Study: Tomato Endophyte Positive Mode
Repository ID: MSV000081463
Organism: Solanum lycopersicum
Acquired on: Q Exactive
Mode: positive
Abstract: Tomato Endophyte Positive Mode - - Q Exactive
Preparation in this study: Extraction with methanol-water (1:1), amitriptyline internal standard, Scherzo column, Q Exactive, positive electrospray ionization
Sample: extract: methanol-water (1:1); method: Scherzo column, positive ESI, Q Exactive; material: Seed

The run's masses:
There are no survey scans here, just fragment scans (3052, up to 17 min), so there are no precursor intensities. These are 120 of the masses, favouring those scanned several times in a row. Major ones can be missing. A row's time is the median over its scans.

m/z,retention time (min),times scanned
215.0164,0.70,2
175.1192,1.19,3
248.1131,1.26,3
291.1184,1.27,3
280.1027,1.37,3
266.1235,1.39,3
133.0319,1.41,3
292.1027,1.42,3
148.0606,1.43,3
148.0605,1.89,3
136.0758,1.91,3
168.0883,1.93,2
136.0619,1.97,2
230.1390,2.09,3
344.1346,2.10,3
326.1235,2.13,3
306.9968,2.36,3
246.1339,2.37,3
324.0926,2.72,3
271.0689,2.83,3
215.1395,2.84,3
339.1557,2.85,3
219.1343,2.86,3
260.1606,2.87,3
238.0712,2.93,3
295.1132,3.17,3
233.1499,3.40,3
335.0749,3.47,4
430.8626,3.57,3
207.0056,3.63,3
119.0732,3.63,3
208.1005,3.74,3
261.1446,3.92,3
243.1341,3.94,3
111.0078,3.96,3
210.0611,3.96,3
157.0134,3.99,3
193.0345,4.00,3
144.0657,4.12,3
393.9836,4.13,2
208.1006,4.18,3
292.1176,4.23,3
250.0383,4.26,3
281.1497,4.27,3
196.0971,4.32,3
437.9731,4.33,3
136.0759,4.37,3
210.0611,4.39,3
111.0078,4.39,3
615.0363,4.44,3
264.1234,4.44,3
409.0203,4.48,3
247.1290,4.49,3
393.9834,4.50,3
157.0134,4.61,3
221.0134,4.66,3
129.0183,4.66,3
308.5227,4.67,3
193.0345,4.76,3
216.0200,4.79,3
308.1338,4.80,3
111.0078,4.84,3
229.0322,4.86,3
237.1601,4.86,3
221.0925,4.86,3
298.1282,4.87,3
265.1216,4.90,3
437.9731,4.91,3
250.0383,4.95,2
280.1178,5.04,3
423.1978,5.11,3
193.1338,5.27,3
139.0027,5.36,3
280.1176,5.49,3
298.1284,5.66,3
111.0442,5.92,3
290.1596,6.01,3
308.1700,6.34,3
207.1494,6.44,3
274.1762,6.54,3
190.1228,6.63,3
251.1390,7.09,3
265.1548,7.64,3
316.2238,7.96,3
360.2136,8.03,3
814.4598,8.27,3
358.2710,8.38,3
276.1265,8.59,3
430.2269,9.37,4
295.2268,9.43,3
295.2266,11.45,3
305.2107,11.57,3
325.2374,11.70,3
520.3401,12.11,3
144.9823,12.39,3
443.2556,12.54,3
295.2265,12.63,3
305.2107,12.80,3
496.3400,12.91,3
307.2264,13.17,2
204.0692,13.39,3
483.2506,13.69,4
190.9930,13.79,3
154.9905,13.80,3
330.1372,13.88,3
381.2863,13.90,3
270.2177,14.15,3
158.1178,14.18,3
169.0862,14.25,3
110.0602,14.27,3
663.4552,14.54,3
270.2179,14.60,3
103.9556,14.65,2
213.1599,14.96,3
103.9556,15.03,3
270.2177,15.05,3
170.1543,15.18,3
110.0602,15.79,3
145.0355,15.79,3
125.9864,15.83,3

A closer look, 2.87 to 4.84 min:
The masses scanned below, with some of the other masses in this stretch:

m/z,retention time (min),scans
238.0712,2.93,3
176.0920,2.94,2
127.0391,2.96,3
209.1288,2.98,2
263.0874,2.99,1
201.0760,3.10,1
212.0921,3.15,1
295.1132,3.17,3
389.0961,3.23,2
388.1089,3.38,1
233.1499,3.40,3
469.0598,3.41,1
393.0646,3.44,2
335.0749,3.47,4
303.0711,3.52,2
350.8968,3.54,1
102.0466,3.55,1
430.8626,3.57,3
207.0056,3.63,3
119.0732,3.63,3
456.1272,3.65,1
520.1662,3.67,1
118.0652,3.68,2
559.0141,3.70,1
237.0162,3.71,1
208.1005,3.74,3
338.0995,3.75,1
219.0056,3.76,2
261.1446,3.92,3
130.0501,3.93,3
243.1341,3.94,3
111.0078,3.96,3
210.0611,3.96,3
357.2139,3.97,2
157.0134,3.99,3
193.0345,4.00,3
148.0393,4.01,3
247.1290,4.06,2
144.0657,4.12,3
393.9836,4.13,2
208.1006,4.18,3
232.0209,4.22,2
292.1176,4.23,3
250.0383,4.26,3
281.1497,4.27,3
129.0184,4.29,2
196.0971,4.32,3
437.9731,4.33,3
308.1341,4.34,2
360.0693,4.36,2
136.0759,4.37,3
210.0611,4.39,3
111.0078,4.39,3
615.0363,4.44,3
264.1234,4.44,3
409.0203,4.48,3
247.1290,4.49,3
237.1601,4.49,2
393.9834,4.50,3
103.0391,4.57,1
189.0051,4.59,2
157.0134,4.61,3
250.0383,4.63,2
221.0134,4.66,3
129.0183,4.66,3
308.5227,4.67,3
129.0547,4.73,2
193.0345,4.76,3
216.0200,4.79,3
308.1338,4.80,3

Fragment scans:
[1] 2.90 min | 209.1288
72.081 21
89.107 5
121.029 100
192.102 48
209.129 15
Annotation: The ion is C11H17N2O2+. Estimated probability 1.00.
Peak assignments:
  209.129 C11H17N2O2+ precursor
  192.102 C11H14NO2+
  121.029 C7H5O2+
  89.107 C4H13N2+
  72.081 C4H10N+

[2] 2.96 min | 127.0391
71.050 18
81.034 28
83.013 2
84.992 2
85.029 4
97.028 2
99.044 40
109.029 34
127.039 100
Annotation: The ion is C6H7O3+. Estimated probability 1.00.
Peak assignments:
  127.039 C6H7O3+ precursor
  109.029 C6H5O2+
  99.044 C5H7O2+
  97.028 C5H5O2+
  85.029 C4H5O2+
  84.992 C3HO3+
  83.013 C4H3O2+
  81.034 C5H5O+
  71.050 C4H7O+

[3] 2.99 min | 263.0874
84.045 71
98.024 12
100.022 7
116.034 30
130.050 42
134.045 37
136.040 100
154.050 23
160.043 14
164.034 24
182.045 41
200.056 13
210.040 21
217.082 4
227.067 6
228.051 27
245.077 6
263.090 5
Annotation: Likely formula C9H14N2O7 ([M+H]+, ion C9H15N2O7+). Estimated probability 0.99. Likely class: Carboxylic acids and derivatives.
Peak assignments:
  263.090 C9H15N2O7+ precursor
  245.077 C9H13N2O6+
  228.051 C9H10NO6+
  227.067 C9H11N2O5+
  217.082 C8H13N2O5+
  210.040 C9H8NO5+
  200.056 C8H10NO5+
  182.045 C8H8NO4+
  164.034 C8H6NO3+
  154.050 C7H8NO3+
  136.040 C7H6NO2+
  134.045 C4H8NO4+
  130.050 C5H8NO3+
  116.034 C4H6NO3+
  98.024 C4H4NO2+
  84.045 C4H6NO+
Possible structures for C9H14N2O7 [M+H]+ (probability):
  NC(=O)CCC(NC(=O)C(O)CC(=O)O)C(=O)O (in silico), p=0.16
  NC(CCC(=O)O)C(=O)NC(CC(=O)O)C(=O)O, p=0.07
  other, p=0.77

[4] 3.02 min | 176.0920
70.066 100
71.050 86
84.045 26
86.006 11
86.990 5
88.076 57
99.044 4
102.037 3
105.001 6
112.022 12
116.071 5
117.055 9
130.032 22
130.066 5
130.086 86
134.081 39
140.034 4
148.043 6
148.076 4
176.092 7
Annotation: Likely formula C7H13NO4 ([M+H]+, ion C7H14NO4+). Estimated probability 0.96.
Peak assignments:
  176.092 C7H14NO4+ precursor
  134.081 C5H12NO3+
  130.086 C6H12NO2+
  117.055 C5H9O3+
  116.071 C5H10NO2+
  99.044 C5H7O2+
  88.076 C4H10NO+
  84.045 C4H6NO+
  71.050 C4H7O+
  70.066 C4H8N+
Possible structures for C7H13NO4 [M+H]+ (probability):
  5-acetamido-2-hydroxypentanoic acid, CC(=O)NCCCC(O)C(=O)O, p=0.11
  2-acetamido-5-hydroxypentanoic acid, CC(=O)NC(CCCO)C(=O)O (in silico), p=0.07
  other, p=0.82

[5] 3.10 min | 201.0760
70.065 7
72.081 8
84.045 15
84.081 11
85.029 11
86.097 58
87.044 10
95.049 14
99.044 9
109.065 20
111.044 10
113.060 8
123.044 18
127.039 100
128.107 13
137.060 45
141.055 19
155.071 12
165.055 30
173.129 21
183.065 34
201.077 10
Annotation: Losses from the precursor: H2O to 183.065, 2 H2O to 165.055, C2H4O2 to 141.055, CH2O2 + H2O to 137.060. By mass alone: 155.071 C8H11O3+, 141.055 C7H9O3+, 127.039 C6H7O3+, 123.044 C7H7O2+, 113.060 C6H9O2+, 111.044 C6H7O2+, 109.065 C7H9O+, 99.044 C5H7O2+, 95.049 C6H7O+, 87.044 C4H7O2+, 85.029 C4H5O2+, 84.045 C4H6NO+, 70.065 C4H8N+.

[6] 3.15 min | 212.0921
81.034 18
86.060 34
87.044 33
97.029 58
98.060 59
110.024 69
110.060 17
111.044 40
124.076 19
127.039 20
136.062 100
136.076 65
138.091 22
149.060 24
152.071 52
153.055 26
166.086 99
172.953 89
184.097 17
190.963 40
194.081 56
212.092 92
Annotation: The ion is C10H14NO4+. Estimated probability 0.98.
Peak assignments:
  212.092 C10H14NO4+ precursor
  194.081 C10H12NO3+
  184.097 C9H14NO3+
  166.086 C9H12NO2+
  153.055 C8H9O3+
  152.071 C8H10NO2+
  149.060 C9H9O2+
  138.091 C8H12NO+
  136.076 C8H10NO+
  127.039 C6H7O3+
  124.076 C7H10NO+
  111.044 C6H7O2+
  110.060 C6H8NO+
  110.024 C5H4NO2+
  98.060 C5H8NO+
  97.029 C5H5O2+
  87.044 C4H7O2+
  86.060 C4H8NO+
  81.034 C5H5O+

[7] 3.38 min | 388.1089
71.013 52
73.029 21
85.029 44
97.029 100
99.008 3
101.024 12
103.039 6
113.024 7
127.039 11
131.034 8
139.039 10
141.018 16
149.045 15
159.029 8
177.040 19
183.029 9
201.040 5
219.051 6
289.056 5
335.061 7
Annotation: Likely formula C12H18O13 ([M+NH4]+, ion C12H22NO13+). Estimated probability 0.85.
Peak assignments:
  335.061 C12H15O11+
  289.056 C11H13O9+
  219.051 C8H11O7+
  201.040 C8H9O6+
  183.029 C8H7O5+
  177.040 C6H9O6+
  159.029 C6H7O5+
  149.045 C5H9O5+
  141.018 C6H5O4+
  139.039 C7H7O3+
  131.034 C5H7O4+
  127.039 C6H7O3+
  113.024 C5H5O3+
  103.039 C4H7O3+
  101.024 C4H5O3+
  97.029 C5H5O2+
  85.029 C4H5O2+
  73.029 C3H5O2+
  71.013 C3H3O2+
Possible structures for C12H18O13 [M+NH4]+ (probability):
  O=CC(O)C(O)C(O)C(O)C(=O)OC(C=O)C(O)C(O)C(O)C(=O)O, p=0.23
  Digalacturonate, O=C(O)C1OC(OC2C(C(=O)O)OC(O)C(O)C2O)C(O)C(O)C1O, p=0.17
  other, p=0.60

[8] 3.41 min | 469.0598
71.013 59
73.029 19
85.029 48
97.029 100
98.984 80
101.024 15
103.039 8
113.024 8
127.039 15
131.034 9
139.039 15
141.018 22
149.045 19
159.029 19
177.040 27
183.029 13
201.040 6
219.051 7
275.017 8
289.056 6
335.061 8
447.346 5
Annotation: By mass alone: 159.029 C6H7O5+, 139.039 C7H7O3+, 131.034 C5H7O4+, 127.039 C6H7O3+, 113.024 C5H5O3+, 103.039 C4H7O3+, 101.024 C4H5O3+, 97.029 C5H5O2+, 85.029 C4H5O2+, 73.029 C3H5O2+, 71.013 C3H3O2+. Tentative formulas, best first: C12H22O17P+, score 0.31; C17H18NaO14+, score 0.10.

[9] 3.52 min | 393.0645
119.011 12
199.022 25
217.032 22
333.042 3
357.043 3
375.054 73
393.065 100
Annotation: Comes out with scan 7, and together they fit one molecule, C12H18O13, as [M+NH4]+ there and [M+Na]+ here. [M+Na]+ of C12H18O13; probably Digalacturonate, O=C(O)C1OC(OC2C(C(=O)O)OC(O)C(O)C2O)C(O)C(O)C1O or a near isomer. Estimated probability 0.70.
Peak assignments:
  393.065 C12H18NaO13+ precursor
  375.054 C12H16NaO12+
  333.042 C10H14NaO11+
  217.032 C6H10NaO7+
  199.022 C6H8NaO6+
  119.011 C5H4NaO2+

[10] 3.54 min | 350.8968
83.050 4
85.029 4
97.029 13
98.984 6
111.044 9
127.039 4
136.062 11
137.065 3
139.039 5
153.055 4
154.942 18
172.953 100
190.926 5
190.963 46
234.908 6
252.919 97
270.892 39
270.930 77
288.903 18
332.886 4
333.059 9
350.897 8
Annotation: Reads as inorganic or metal-containing ion. Estimated probability 0.80.

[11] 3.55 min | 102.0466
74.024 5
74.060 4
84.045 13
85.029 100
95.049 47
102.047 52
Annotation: Unknown.

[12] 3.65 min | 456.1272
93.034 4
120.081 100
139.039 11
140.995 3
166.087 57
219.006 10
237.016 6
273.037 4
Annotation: By mass alone: 139.039 C7H7O3+, 120.081 C8H10N+. Often a marker: 120.081 (phenylalanine immonium); isomers are possible. Tentative formulas, best first: C21H23NNaO9+, score 0.46; C16H27NO12P+, score 0.44.

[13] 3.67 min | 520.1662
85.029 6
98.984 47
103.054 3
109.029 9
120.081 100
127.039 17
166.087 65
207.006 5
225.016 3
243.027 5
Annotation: By mass alone: 127.039 C6H7O3+, 120.081 C8H10N+, 109.029 C6H5O2+, 85.029 C4H5O2+. Often a marker: 120.081 (phenylalanine immonium); isomers are possible.

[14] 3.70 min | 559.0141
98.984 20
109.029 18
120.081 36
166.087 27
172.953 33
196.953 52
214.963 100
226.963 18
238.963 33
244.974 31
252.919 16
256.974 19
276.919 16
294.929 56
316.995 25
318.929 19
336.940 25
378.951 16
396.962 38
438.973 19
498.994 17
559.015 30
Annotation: Reads as inorganic or metal-containing ion. Estimated probability 0.80.

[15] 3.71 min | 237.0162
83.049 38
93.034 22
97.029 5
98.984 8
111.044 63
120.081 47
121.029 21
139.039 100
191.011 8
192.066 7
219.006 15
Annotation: Losses from the precursor: H2O to 219.006, H3PO4 to 139.039. By mass alone: 139.039 C7H7O3+, 111.044 C6H7O2+, 93.034 C6H5O+, 83.049 C5H7O+.

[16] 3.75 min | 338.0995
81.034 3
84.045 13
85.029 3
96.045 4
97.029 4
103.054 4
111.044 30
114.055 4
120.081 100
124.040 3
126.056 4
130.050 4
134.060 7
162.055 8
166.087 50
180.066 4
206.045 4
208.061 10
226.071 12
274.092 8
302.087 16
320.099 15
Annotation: By mass alone: 120.081 C8H10N+, 111.044 C6H7O2+, 84.045 C4H6NO+. Often a marker: 120.081 (phenylalanine immonium); isomers are possible. Tentative formulas, best first: C12H21NO8P+, score 0.15.

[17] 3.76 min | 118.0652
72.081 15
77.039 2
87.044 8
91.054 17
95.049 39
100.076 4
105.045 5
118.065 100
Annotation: The ion is C8H8N+. This ion alone may not settle the call.

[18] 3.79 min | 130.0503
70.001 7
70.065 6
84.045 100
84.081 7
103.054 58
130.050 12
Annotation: Tentatively Pyroglutamic acid, O=C1CCC(C(=O)O)N1 (C5H7NO3, [M+H]+). Estimated probability 0.68.
Peak assignments:
  130.050 C5H8NO3+ precursor
  84.045 C4H6NO+
Possible structures (probability):
  Pyroglutamic acid, O=C1CCC(C(=O)O)N1 as [M+H]+, p=0.68
  glutamic acid, NC(CCC(=O)O)C(=O)O as [M+H-H2O]+, p=0.09
  other, p=0.23

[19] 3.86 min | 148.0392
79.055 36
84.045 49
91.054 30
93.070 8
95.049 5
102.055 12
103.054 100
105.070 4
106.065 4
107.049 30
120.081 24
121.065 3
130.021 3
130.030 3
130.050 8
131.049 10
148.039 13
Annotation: The ion is C8H6NO2+. This scan alone may not settle the call. Much of the strong signal is not assigned to this ion.

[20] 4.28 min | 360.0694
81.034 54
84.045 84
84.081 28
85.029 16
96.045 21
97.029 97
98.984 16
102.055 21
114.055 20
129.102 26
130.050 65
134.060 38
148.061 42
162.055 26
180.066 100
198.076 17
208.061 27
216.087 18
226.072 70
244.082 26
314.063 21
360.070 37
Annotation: Likely formula C10H18NO11P ([M+H]+, ion C10H19NO11P+). Estimated probability 0.74.
Peak assignments:
  360.070 C10H19NO11P+ precursor
  314.063 C9H17NO9P+
  216.087 C9H14NO5+
  198.076 C9H12NO4+
  180.066 C9H10NO3+
  162.055 C9H8NO2+
  148.061 C5H10NO4+
  134.060 C8H8NO+
  130.050 C5H8NO3+
  114.055 C5H8NO2+
  102.055 C4H8NO2+
  98.984 H4O4P+
  97.029 C5H5O2+
  96.045 C5H6NO+
  85.029 C4H5O2+
  84.081 C5H10N+
  84.045 C4H6NO+
  81.034 C5H5O+
Possible structures for C10H18NO11P [M+H]+ (probability):
  O=C(O)CCC(NCC(=O)C(O)C(O)COP(=O)(O)O)C(=O)O (in silico), p=0.11
  NC(CCC(=O)O)C(=O)C(=O)C(O)C(O)C(O)COP(=O)(O)O, p=0.03
  other, p=0.86

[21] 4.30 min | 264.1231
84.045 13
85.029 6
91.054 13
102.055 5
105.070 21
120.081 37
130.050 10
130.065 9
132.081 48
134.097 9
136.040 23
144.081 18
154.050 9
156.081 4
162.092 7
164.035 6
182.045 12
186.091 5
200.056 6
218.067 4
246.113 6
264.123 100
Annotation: The ion is C14H18NO4+. Estimated probability 0.99.
Peak assignments:
  264.123 C14H18NO4+ precursor
  246.113 C14H16NO3+
  186.091 C12H12NO+
  182.045 C8H8NO4+
  164.035 C8H6NO3+
  162.092 C10H12NO+
  156.081 C11H10N+
  154.050 C7H8NO3+
  144.081 C10H10N+
  136.040 C7H6NO2+
  134.097 C9H12N+
  132.081 C9H10N+
  130.065 C9H8N+
  130.050 C5H8NO3+
  120.081 C8H10N+
  105.070 C8H9+
  102.055 C4H8NO2+
  91.054 C7H7+
  85.029 C4H5O2+
  84.045 C4H6NO+

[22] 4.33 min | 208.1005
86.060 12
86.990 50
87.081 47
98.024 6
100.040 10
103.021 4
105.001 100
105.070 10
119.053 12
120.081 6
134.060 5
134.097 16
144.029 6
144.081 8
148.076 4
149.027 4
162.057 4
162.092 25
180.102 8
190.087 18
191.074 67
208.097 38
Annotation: Likely formula C8H17NO3S ([M+H]+, ion C8H18NO3S+). Estimated probability 0.97.
Peak assignments:
  191.074 C8H15O3S+
  120.081 C8H10N+
  119.053 C5H11OS+
  105.070 C8H9+
  105.001 C3H5O2S+
  103.021 C4H7OS+
  100.040 C4H6NO2+
  98.024 C4H4NO2+
  87.081 C5H11O+
  86.990 C3H3OS+
  86.060 C4H8NO+
Possible structures for C8H17NO3S [M+H]+ (probability):
  Felinine, CC(C)(CCO)SCC(N)C(=O)O, p=0.36
  2-amino-3-(5-hydroxypentylsulfanyl)propanoic acid, NC(CSCCCCCO)C(=O)O, p=0.12
  3-sulfanylpentan-1-ol-cysteine, CCC(CCO)SCC(N)C(=O)O, p=0.05
  S-(4-hydroxy-3-methylbutan-2-yl)-cysteine, CC(CO)C(C)SCC(N)C(=O)O, p=0.03
  other, p=0.44

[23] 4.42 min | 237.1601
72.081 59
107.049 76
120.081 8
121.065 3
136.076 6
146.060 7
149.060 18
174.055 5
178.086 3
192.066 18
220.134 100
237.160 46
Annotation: Likely N-(4-aminobutyl)-3-(4-hydroxyphenyl)propanimidic acid, NCCCCNC(=O)CCc1ccc(O)cc1 (C13H20N2O2, [M+H]+). Estimated probability 0.75.
Peak assignments:
  237.160 C13H21N2O2+ precursor
  220.134 C13H18NO2+
  149.060 C9H9O2+ from *C(=O)CCc1ccc(O)cc1
  136.076 C8H10NO+
  120.081 C8H10N+
  107.049 C7H7O+ hydroxybenzyl
  72.081 C4H10N+ from *CCCCN
Possible structures for C13H20N2O2 [M+H]+ (probability):
  N-(4-aminobutyl)-3-(4-hydroxyphenyl)propanimidic acid, NCCCCNC(=O)CCc1ccc(O)cc1, p=0.75
  other, p=0.25

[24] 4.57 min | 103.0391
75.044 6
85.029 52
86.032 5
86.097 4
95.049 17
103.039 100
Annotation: Likely formula C4H6O3 ([M+H]+, ion C4H7O3+). Estimated probability 0.98.
Peak assignments:
  103.039 C4H7O3+ precursor
  85.029 C4H5O2+
  75.044 C3H7O2+
Possible structures for C4H6O3 [M+H]+ (probability):
  Acetoacetic acid, CC(=O)CC(=O)O, p=0.20
  3-hydroxyoxolan-2-one, O=C1OCCC1O, p=0.07
  O=C1CC(O)CO1, p=0.05
  2-Oxobutyric acid, CCC(=O)C(=O)O, p=0.04
  other, p=0.64

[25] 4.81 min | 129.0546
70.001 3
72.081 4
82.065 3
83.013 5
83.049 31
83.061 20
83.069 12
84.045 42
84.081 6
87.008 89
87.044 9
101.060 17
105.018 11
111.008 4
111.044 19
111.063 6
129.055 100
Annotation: The ion is C6H9O3+. Estimated probability 1.00.
Peak assignments:
  129.055 C6H9O3+ precursor
  111.044 C6H7O2+
  101.060 C5H9O2+
  87.044 C4H7O2+
  87.008 C3H3O3+
  83.049 C5H7O+
  83.013 C4H3O2+
Possible structures for C6H8O3 [M+H]+ (probability):
  6-methyloxane-2,4-dione, CC1CC(=O)CC(=O)O1, p=0.09
  2-ethyl-3-hydroxy-2H-furan-5-one, CCC1OC(=O)C=C1O, p=0.05
  other, p=0.86

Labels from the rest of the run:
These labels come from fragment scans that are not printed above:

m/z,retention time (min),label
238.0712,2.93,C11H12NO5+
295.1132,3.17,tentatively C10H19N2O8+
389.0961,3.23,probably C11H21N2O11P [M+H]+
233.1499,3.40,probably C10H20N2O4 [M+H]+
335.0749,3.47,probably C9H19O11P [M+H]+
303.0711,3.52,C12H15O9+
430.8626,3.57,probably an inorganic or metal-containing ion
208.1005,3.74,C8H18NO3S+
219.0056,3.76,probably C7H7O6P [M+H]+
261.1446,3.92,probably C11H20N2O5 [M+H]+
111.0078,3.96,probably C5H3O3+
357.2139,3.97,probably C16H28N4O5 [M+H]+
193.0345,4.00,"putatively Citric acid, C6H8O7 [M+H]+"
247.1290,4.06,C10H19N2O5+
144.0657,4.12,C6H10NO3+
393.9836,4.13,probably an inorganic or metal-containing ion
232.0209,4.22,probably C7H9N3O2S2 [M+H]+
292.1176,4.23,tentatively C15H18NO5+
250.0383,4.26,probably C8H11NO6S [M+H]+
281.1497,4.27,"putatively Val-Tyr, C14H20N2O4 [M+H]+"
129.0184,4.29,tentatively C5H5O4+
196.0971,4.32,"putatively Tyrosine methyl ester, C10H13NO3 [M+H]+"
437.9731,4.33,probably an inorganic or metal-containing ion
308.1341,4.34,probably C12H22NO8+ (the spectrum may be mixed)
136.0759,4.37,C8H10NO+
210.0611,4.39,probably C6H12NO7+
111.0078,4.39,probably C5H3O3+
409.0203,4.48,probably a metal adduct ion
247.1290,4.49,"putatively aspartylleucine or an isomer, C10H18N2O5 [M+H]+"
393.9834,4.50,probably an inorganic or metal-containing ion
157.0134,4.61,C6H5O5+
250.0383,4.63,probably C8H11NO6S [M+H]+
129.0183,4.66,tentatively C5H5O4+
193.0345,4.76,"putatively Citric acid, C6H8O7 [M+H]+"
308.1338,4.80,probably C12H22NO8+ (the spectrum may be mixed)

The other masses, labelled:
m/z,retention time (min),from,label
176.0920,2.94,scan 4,probably C7H13NO4 [M+H]+
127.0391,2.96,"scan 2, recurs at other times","C6H7O3+ (perhaps background, or a peak's tail)"
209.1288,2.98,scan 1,C11H17N2O2+
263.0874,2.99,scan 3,probably C9H14N2O7 [M+H]+
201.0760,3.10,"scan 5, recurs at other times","unknown (perhaps background, or a peak's tail)"
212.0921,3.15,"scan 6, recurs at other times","C10H14NO4+ (perhaps background, or a peak's tail)"
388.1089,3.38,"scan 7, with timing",probably [M+NH4]+ of the molecule that gives 393.0646 (likely Digalacturonate or an isomer)
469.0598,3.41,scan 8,unknown
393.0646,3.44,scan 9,"likely Digalacturonate or an isomer, C12H18O13 [M+Na]+"
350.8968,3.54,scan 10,probably an inorganic or metal-containing ion
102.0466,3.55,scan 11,unknown
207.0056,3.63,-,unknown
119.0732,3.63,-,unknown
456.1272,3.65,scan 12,unknown
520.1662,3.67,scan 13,unknown
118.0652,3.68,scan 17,probably C8H8N+
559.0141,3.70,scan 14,probably an inorganic or metal-containing ion
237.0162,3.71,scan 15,unknown
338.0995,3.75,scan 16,unknown
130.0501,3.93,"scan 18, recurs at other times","tentatively Pyroglutamic acid, C5H7NO3 [M+H]+ (perhaps background, or a peak's tail)"
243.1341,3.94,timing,probably [M+H-H2O]+ of the molecule that gives 261.1446 (C11H20N2O5)
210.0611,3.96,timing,probably [M+NH4]+ of the molecule that gives 193.0345 (putatively Citric acid)
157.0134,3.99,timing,probably [M+H-2H2O]+ of the molecule that gives 193.0345 (putatively Citric acid)
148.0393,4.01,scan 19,probably C8H6NO2+ (the spectrum may be mixed)
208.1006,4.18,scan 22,probably C8H17NO3S [M+H]+
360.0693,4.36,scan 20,probably C10H18NO11P [M+H]+
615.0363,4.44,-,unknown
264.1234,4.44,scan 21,C14H18NO4+
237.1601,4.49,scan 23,"likely N-(4-aminobutyl)-3-(4-hydroxyphenyl)propanimidic acid, C13H20N2O2 [M+H]+"
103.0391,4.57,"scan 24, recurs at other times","probably C4H6O3 [M+H]+ (perhaps background, or a peak's tail)"
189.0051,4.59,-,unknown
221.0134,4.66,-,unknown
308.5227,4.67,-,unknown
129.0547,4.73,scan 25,C6H9O3+
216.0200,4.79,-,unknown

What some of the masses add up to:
- At 3.44 min, 2 masses probably come from one molecule, likely Digalacturonate or an isomer (C12H18O13): 393.0646 [M+Na]+ and 388.1089 [M+NH4]+.
- At 3.92 min, 2 masses probably come from one molecule, C11H20N2O5: 261.1446 [M+H]+ and 243.1341 [M+H-H2O]+.
- At 4.00 min, 3 masses probably come from one molecule, putatively Citric acid (C6H8O7): 193.0345 [M+H]+, 210.0611 [M+NH4]+ and 157.0134 [M+H-2H2O]+.